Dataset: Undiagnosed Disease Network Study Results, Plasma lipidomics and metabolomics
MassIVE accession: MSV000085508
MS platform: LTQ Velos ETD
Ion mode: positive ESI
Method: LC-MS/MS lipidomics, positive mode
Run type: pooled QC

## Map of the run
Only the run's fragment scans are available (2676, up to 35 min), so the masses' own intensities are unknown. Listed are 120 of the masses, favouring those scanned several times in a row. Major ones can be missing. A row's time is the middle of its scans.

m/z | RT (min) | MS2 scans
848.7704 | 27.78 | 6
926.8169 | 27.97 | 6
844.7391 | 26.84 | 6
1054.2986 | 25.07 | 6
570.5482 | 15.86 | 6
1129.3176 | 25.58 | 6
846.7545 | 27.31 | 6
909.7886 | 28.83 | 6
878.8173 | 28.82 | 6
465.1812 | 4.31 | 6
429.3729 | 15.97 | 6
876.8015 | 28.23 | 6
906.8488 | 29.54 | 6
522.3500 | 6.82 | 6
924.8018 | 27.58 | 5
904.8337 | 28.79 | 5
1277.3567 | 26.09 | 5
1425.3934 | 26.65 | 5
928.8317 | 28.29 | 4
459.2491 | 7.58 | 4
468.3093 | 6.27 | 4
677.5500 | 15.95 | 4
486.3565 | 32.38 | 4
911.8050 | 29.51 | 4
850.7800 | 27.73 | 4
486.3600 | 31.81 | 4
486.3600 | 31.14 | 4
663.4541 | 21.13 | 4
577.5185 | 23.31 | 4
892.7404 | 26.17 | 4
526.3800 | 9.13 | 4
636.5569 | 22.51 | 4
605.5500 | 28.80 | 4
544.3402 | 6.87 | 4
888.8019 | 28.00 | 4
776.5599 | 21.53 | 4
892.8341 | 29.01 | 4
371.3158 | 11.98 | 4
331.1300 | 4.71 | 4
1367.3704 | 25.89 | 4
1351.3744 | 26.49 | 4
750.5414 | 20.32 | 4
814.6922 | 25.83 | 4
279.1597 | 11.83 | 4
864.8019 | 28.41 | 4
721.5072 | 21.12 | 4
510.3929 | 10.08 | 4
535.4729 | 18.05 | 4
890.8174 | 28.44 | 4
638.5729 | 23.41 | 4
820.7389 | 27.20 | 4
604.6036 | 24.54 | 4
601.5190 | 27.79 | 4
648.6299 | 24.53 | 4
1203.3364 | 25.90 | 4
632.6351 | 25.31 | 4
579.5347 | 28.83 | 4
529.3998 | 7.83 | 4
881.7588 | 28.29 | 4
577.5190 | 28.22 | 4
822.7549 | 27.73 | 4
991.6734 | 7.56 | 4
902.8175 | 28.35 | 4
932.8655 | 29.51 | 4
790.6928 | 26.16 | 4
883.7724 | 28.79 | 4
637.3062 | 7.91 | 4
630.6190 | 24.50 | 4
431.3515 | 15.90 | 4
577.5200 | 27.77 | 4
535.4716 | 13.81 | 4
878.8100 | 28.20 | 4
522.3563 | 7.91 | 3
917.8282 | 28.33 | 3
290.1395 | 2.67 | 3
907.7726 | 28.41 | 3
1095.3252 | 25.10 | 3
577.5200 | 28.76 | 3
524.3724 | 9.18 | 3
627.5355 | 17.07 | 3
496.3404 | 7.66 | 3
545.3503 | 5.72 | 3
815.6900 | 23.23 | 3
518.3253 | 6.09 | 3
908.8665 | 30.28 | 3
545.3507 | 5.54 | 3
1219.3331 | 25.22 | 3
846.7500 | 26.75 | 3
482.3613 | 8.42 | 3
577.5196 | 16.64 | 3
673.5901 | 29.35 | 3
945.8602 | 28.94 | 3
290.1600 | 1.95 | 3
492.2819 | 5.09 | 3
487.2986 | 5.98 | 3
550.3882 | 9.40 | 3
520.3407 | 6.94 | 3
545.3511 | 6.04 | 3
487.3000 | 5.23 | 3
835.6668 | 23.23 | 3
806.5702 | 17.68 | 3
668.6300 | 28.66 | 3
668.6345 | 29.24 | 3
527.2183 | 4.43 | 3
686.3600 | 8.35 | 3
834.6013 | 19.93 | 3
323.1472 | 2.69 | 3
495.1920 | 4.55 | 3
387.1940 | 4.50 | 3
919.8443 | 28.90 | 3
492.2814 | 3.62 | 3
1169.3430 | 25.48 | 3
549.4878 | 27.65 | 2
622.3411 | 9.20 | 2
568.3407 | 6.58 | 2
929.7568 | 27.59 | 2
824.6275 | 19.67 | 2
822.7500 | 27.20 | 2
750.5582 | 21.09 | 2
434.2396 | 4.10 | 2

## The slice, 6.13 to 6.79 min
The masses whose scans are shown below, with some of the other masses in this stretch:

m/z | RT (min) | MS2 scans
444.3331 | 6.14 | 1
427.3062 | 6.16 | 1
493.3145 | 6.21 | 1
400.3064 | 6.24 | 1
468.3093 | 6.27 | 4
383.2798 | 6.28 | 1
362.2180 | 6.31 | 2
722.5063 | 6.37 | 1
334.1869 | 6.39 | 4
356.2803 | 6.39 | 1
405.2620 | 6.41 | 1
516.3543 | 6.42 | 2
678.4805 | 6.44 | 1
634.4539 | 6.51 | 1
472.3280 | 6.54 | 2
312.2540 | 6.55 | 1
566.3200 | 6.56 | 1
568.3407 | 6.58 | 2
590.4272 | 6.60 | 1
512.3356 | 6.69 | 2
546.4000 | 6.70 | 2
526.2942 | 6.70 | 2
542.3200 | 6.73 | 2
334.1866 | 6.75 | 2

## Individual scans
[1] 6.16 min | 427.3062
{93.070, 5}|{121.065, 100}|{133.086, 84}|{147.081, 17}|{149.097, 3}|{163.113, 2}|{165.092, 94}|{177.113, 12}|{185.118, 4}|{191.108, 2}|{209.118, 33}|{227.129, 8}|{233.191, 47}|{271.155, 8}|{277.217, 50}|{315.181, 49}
[M+H]+ of C24H42O6; best candidate, uncertain: CC(C)(C)CC(C)(C)c1ccc(OCCOCCOCCOCCOCCO)cc1. Estimated probability 0.69. Class: Benzene and substituted derivatives.
Ranked candidates for C24H42O6 [M+H]+: CC(C)(C)CC(C)(C)c1ccc(OCCOCCOCCOCCOCCO)cc1 0.69; CCCCCC(C)(C)c1ccc(OCCOCCOCCOCCOCCO)cc1 0.04; something else 0.27
Peak assignments: 315.181 = C16H27O6+; 277.217 = C18H29O2+; 271.155 = C14H23O5+; 233.191 = C16H25O+; 227.129 = C12H19O4+; 209.118 = C12H17O3+; 165.092 = C10H13O2+; 147.081 = C10H11O+; 121.065 = C8H9O+; 93.070 = C7H9+

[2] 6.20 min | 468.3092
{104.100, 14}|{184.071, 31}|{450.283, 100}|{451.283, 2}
Composition C22H47NO7P+; not identified further. Much of the strong signal is not assigned to this ion.

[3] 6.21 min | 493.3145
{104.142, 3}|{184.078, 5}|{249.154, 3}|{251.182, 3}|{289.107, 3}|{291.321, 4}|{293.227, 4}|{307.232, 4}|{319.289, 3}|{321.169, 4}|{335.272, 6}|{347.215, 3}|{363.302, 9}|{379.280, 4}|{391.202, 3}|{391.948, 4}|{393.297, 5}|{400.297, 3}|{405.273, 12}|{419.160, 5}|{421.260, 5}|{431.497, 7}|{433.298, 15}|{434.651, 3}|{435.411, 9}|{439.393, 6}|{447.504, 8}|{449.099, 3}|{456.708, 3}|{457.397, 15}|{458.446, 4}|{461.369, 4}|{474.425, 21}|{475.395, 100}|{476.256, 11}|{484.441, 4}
Composition C26H46NaO7+; not identified further. Another ion of the same compound would help confirm this.

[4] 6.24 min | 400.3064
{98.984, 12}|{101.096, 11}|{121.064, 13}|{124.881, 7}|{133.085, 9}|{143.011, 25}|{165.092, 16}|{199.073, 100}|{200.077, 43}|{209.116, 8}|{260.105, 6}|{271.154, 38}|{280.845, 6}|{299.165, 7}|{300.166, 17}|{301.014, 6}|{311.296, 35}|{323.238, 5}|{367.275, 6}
Composition C22H42NO5+; not identified further.

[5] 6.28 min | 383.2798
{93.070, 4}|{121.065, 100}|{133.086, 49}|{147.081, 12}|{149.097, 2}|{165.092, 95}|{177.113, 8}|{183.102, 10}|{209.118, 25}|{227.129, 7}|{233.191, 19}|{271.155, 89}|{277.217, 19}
[M+H]+ of C22H38O5, probably Triton X-45(n=4), CC(C)(C)CC(C)(C)c1ccc(OCCOCCOCCOCCO)cc1. Estimated probability 0.75.
Ranked candidates for C22H38O5 [M+H]+: Triton X-45(n=4), CC(C)(C)CC(C)(C)c1ccc(OCCOCCOCCOCCO)cc1 0.75; something else 0.25
Peak assignments: 277.217 = C18H29O2+ (piece *CCOCCOc1ccc(C(C)(C)CC(C)(C)C)cc1); 271.155 = C14H23O5+ (piece *c1ccc(OCCOCCOCCOCCO)cc1); 233.191 = C16H25O+ (piece *CCOc1ccc(C(C)(C)CC(C)(C)C)cc1); 227.129 = C12H19O4+; 209.118 = C12H17O3+; 183.102 = C10H15O3+; 165.092 = C10H13O2+; 147.081 = C10H11O+; 121.065 = C8H9O+; 93.070 = C7H9+

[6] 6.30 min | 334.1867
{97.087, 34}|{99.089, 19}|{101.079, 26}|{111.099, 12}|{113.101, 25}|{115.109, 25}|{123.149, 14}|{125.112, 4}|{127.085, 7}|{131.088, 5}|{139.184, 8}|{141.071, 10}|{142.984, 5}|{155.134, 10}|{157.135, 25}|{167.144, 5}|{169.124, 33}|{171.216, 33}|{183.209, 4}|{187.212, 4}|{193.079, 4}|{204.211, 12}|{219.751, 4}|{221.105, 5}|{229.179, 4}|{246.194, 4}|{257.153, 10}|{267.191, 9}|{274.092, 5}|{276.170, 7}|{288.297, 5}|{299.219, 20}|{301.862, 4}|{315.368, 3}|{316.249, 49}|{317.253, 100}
Composition C15H28NO7+; not identified further. A better scan would help confirm this. Much of the strong signal is not assigned to this ion.

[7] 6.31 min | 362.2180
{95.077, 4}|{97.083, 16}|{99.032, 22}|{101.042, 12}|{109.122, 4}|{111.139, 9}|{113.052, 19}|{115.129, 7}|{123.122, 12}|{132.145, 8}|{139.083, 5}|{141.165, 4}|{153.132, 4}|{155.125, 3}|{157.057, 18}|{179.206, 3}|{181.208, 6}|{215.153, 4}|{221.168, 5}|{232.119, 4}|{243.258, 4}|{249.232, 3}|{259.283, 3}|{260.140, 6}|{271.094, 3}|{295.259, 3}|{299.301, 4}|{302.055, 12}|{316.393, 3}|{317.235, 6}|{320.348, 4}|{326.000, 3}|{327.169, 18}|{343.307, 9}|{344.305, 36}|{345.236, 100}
Composition C17H32NO7+; not identified further. A better scan would help confirm this.

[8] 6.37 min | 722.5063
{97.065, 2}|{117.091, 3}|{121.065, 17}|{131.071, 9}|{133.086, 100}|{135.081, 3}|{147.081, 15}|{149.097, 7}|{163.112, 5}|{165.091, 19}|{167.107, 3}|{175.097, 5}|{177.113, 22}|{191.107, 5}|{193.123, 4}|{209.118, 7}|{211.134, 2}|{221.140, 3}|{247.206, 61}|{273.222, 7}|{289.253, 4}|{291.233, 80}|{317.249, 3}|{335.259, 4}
[M+NH4]+ of C37H68O12; a weak lead is CCCCCCCCCc1ccc(OCCOCCOCCOCCOCCOCCOCCOCCOCCOCCOCCO)cc1 or something close to it. Estimated probability 0.53. Class: Phenol ethers.
Ranked candidates for C37H68O12 [M+NH4]+: CCCCCCCCCc1ccc(OCCOCCOCCOCCOCCOCCOCCOCCOCCOCCOCCO)cc1 0.39; CCCCCCC(C)(C)c1ccc(OCCOCCOCCOCCOCCOCCOCCOCCOCCOCCOCCO)cc1 0.05; CCC(C)CCC(CC)c1ccc(OCCOCCOCCOCCOCCOCCOCCOCCOCCOCCOCCO)cc1 0.05; CCCCCC(C)(CC)c1ccc(OCCOCCOCCOCCOCCOCCOCCOCCOCCOCCOCCO)cc1 0.04; something else 0.47
Peak assignments: 291.233 = C19H31O2+; 289.253 = C20H33O+; 273.222 = C19H29O+; 247.206 = C17H27O+; 209.118 = C12H17O3+; 193.123 = C12H17O2+; 191.107 = C12H15O2+; 177.113 = C8H17O4+; 175.097 = C8H15O4+; 165.091 = C10H13O2+; 163.112 = C11H15O+; 149.097 = C10H13O+; 147.081 = C10H11O+; 133.086 = C6H13O3+; 131.071 = C6H11O3+; 121.065 = C8H9O+

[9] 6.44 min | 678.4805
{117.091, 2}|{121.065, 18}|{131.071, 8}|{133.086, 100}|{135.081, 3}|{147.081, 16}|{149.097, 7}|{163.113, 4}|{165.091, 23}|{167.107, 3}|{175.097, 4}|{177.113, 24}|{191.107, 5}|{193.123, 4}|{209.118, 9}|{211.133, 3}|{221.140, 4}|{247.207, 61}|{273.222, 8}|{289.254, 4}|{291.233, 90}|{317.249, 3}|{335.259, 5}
[M+NH4]+ of C35H64O11; a weak lead is CCCCCCCCCc1ccc(OCCOCCOCCOCCOCCOCCOCCOCCOCCOCCO)cc1 or something close to it. Estimated probability 0.53. Class: Phenol ethers.
Ranked candidates for C35H64O11 [M+NH4]+: CCCCCCCCCc1ccc(OCCOCCOCCOCCOCCOCCOCCOCCOCCOCCO)cc1 0.34; CC(C)CC(C)CC(C)c1ccc(OCCOCCOCCOCCOCCOCCOCCOCCOCCOCCO)cc1 0.06; CCC(C)CCC(CC)c1ccc(OCCOCCOCCOCCOCCOCCOCCOCCOCCOCCO)cc1 0.06; CCCCCCC(C)(C)c1ccc(OCCOCCOCCOCCOCCOCCOCCOCCOCCOCCO)cc1 0.04; CC(C)CCCCCCc1ccc(OCCOCCOCCOCCOCCOCCOCCOCCOCCOCCO)cc1 0.03; something else 0.47
Peak assignments: 335.259 = C21H35O3+; 291.233 = C19H31O2+; 289.254 = C20H33O+; 273.222 = C19H29O+; 247.207 = C17H27O+; 209.118 = C12H17O3+; 191.107 = C12H15O2+; 177.113 = C8H17O4+; 175.097 = C8H15O4+; 165.091 = C10H13O2+; 163.113 = C11H15O+; 149.097 = C10H13O+; 147.081 = C10H11O+; 133.086 = C6H13O3+; 131.071 = C6H11O3+; 121.065 = C8H9O+

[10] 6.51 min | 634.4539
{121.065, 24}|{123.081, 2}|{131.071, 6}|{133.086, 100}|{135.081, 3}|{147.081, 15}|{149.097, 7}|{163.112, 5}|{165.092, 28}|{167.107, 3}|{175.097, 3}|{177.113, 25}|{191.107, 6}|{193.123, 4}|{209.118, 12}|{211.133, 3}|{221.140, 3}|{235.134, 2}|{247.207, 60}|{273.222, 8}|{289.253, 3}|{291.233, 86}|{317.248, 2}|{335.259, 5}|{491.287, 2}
[M+NH4]+ of C33H60O10; best candidate, uncertain: Nonoxynol-9, CCCCCCCCCc1ccc(OCCOCCOCCOCCOCCOCCOCCOCCOCCO)cc1. Estimated probability 0.52. Class: Phenol ethers.
Ranked candidates for C33H60O10 [M+NH4]+: Nonoxynol-9, CCCCCCCCCc1ccc(OCCOCCOCCOCCOCCOCCOCCOCCOCCO)cc1 0.52; CCC(C)CCC(CC)c1ccc(OCCOCCOCCOCCOCCOCCOCCOCCOCCO)cc1 0.07; CCC(C)CC(C)(CC)c1ccc(OCCOCCOCCOCCOCCOCCOCCOCCOCCO)cc1 0.06; CCCCCCC(C)(C)c1ccc(OCCOCCOCCOCCOCCOCCOCCOCCOCCO)cc1 0.05; something else 0.30
Peak assignments: 335.259 = C21H35O3+; 291.233 = C19H31O2+; 273.222 = C19H29O+; 247.207 = C17H27O+; 209.118 = C12H17O3+; 191.107 = C12H15O2+; 177.113 = C8H17O4+; 165.092 = C10H13O2+; 163.112 = C11H15O+; 149.097 = C10H13O+; 147.081 = C10H11O+; 133.086 = C6H13O3+; 131.071 = C6H11O3+; 121.065 = C8H9O+

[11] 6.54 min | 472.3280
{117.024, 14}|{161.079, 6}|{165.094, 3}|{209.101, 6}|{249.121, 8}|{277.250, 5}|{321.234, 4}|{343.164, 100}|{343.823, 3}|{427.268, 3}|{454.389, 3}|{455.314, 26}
Composition C25H46NO7+; not identified further. A better scan would help confirm this.

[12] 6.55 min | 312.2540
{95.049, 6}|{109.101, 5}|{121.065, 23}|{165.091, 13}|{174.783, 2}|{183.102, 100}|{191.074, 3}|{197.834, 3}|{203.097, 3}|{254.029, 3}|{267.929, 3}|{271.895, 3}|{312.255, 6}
[M+NH4]+ of C18H30O3, probably NP-40, CC(C)(C)CC(C)(C)c1ccc(OCCOCCO)cc1. Estimated probability 0.75.
Ranked candidates for C18H30O3 [M+NH4]+: NP-40, CC(C)(C)CC(C)(C)c1ccc(OCCOCCO)cc1 0.75; something else 0.25
Peak assignments: 312.255 = C18H34NO3+ precursor; 183.102 = C10H15O3+ (piece *c1ccc(OCCOCCO)cc1); 165.091 = C10H13O2+; 121.065 = C8H9O+; 109.101 = C8H13+; 95.049 = C6H7O+

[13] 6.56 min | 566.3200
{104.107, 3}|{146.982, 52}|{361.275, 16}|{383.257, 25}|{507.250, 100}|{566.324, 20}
Likely the lipid LPC 20:4 (C28H50NO7P, [M+Na]+). Estimated probability 0.85.
Peak assignments: 566.324 = C28H50NNaO7P+ precursor; 507.250 = C25H41NaO7P+; 361.275 = C23H37O3+; 146.982 = C2H5NaO4P+

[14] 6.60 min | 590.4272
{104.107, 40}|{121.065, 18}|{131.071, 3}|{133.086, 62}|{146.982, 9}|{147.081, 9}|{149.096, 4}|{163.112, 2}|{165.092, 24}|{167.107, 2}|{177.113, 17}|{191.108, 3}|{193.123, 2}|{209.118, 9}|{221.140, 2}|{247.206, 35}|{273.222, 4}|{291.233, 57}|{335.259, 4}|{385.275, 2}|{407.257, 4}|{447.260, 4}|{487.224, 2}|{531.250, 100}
Composition C31H60NO9+; not identified further. Estimated probability 0.98. Class: Phenol ethers.
Peak assignments: 447.260 = C22H39O9+; 291.233 = C19H31O2+; 273.222 = C19H29O+; 247.206 = C17H27O+; 209.118 = C12H17O3+; 165.092 = C10H13O2+; 147.081 = C10H11O+; 121.065 = C8H9O+

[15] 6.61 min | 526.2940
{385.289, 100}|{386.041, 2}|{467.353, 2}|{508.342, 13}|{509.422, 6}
Tentative composition C27H45NO7P+. Estimated probability 0.77. Class: Glycerophospholipids. A better scan would help confirm this.
Peak assignments: 385.289 = C22H42O3P+

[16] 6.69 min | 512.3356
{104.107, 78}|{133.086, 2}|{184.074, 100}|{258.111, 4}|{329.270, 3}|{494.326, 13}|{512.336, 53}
Tentatively the lipid LPC 16:0;O (C24H50NO8P, [M+H]+). Estimated probability 0.97.
Peak assignments: 512.336 = C24H51NO8P+ precursor; 494.326 = C24H49NO7P+; 258.111 = C8H21NO6P+; 184.074 = C5H15NO4P+; 104.107 = C5H14NO+

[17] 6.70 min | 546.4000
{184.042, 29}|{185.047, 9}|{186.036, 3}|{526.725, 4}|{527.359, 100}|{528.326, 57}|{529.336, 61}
Composition C29H56NO8+; not identified further. A better scan would help confirm this. Much of the strong signal is not assigned to this ion.

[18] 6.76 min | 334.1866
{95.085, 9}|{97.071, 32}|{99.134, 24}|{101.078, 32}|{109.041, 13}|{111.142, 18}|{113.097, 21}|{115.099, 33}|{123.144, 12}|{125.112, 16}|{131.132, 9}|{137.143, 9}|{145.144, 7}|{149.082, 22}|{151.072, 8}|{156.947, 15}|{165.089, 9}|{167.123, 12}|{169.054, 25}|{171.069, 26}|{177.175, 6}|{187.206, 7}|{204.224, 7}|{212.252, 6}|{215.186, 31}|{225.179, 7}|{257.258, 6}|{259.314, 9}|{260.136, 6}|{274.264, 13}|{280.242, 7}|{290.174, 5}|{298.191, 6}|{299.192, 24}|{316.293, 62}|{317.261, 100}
Tentative composition C15H28NO7+. A better scan would help confirm this. Much of the strong signal is not assigned to this ion.

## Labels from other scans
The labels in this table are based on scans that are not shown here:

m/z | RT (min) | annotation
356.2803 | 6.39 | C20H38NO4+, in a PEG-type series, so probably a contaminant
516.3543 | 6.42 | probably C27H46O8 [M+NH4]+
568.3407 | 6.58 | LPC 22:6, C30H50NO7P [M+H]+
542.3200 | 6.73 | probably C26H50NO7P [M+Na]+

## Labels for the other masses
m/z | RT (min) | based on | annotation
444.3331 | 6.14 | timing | probably [M+NH4]+ of the molecule that gives 427.3062 (tentatively CC(C)(C)CC(C)(C)c1ccc(OCCOCCOCCOCCOCCO)cc1), usually a lab contaminant
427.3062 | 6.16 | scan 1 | tentatively CC(C)(C)CC(C)(C)c1ccc(OCCOCCOCCOCCOCCO)cc1, C24H42O6 [M+H]+, usually a lab contaminant
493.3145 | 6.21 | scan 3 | probably C26H46NaO7+
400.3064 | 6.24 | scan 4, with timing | probably [M+NH4]+ of the molecule that gives 383.2798 (likely Triton X-45(n=4)), usually a lab contaminant
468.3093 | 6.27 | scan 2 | probably C22H47NO7P+ (the spectrum may be mixed)
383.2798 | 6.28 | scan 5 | likely Triton X-45(n=4), C22H38O5 [M+H]+, usually a lab contaminant
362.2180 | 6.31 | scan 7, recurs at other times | probably C17H32NO7+ (perhaps background, or a peak's tail)
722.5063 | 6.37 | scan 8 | tentatively CCCCCCCCCc1ccc(OCCOCCOCCOCCOCCOCCOCCOCCOCCOCCOCCO)cc1 or an isomer, C37H68O12 [M+NH4]+, usually a lab contaminant
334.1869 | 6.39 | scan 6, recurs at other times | probably C15H28NO7+ (the spectrum may be mixed) (perhaps background, or a peak's tail)
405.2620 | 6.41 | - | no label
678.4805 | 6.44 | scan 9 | tentatively CCCCCCCCCc1ccc(OCCOCCOCCOCCOCCOCCOCCOCCOCCOCCO)cc1 or an isomer, C35H64O11 [M+NH4]+, usually a lab contaminant
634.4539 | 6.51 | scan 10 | tentatively Nonoxynol-9, C33H60O10 [M+NH4]+, usually a lab contaminant
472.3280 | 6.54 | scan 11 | probably C25H46NO7+
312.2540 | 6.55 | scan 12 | likely NP-40, C18H30O3 [M+NH4]+, usually a lab contaminant
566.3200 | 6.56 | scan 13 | likely LPC 20:4, C28H50NO7P [M+Na]+
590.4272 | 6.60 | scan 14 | C31H60NO9+, in a PEG-type series, so probably a contaminant
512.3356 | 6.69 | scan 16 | tentatively LPC 16:0;O, C24H50NO8P [M+H]+
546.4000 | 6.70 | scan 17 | probably C29H56NO8+ (the spectrum may be mixed), in a PEG-type series, so probably a contaminant
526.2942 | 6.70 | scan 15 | tentatively C27H45NO7P+
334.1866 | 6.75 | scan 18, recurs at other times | tentatively C15H28NO7+ (the spectrum may be mixed) (perhaps background, or a peak's tail)

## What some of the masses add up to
- At 6.16 min, 2 masses probably come from one molecule, tentatively CC(C)(C)CC(C)(C)c1ccc(OCCOCCOCCOCCOCCO)cc1 (C24H42O6), usually a lab contaminant: 427.3062 [M+H]+ and 444.3331 [M+NH4]+.
- At 6.28 min, 2 masses probably come from one molecule, likely Triton X-45(n=4) (C22H38O5), usually a lab contaminant: 383.2798 [M+H]+ and 400.3064 [M+NH4]+.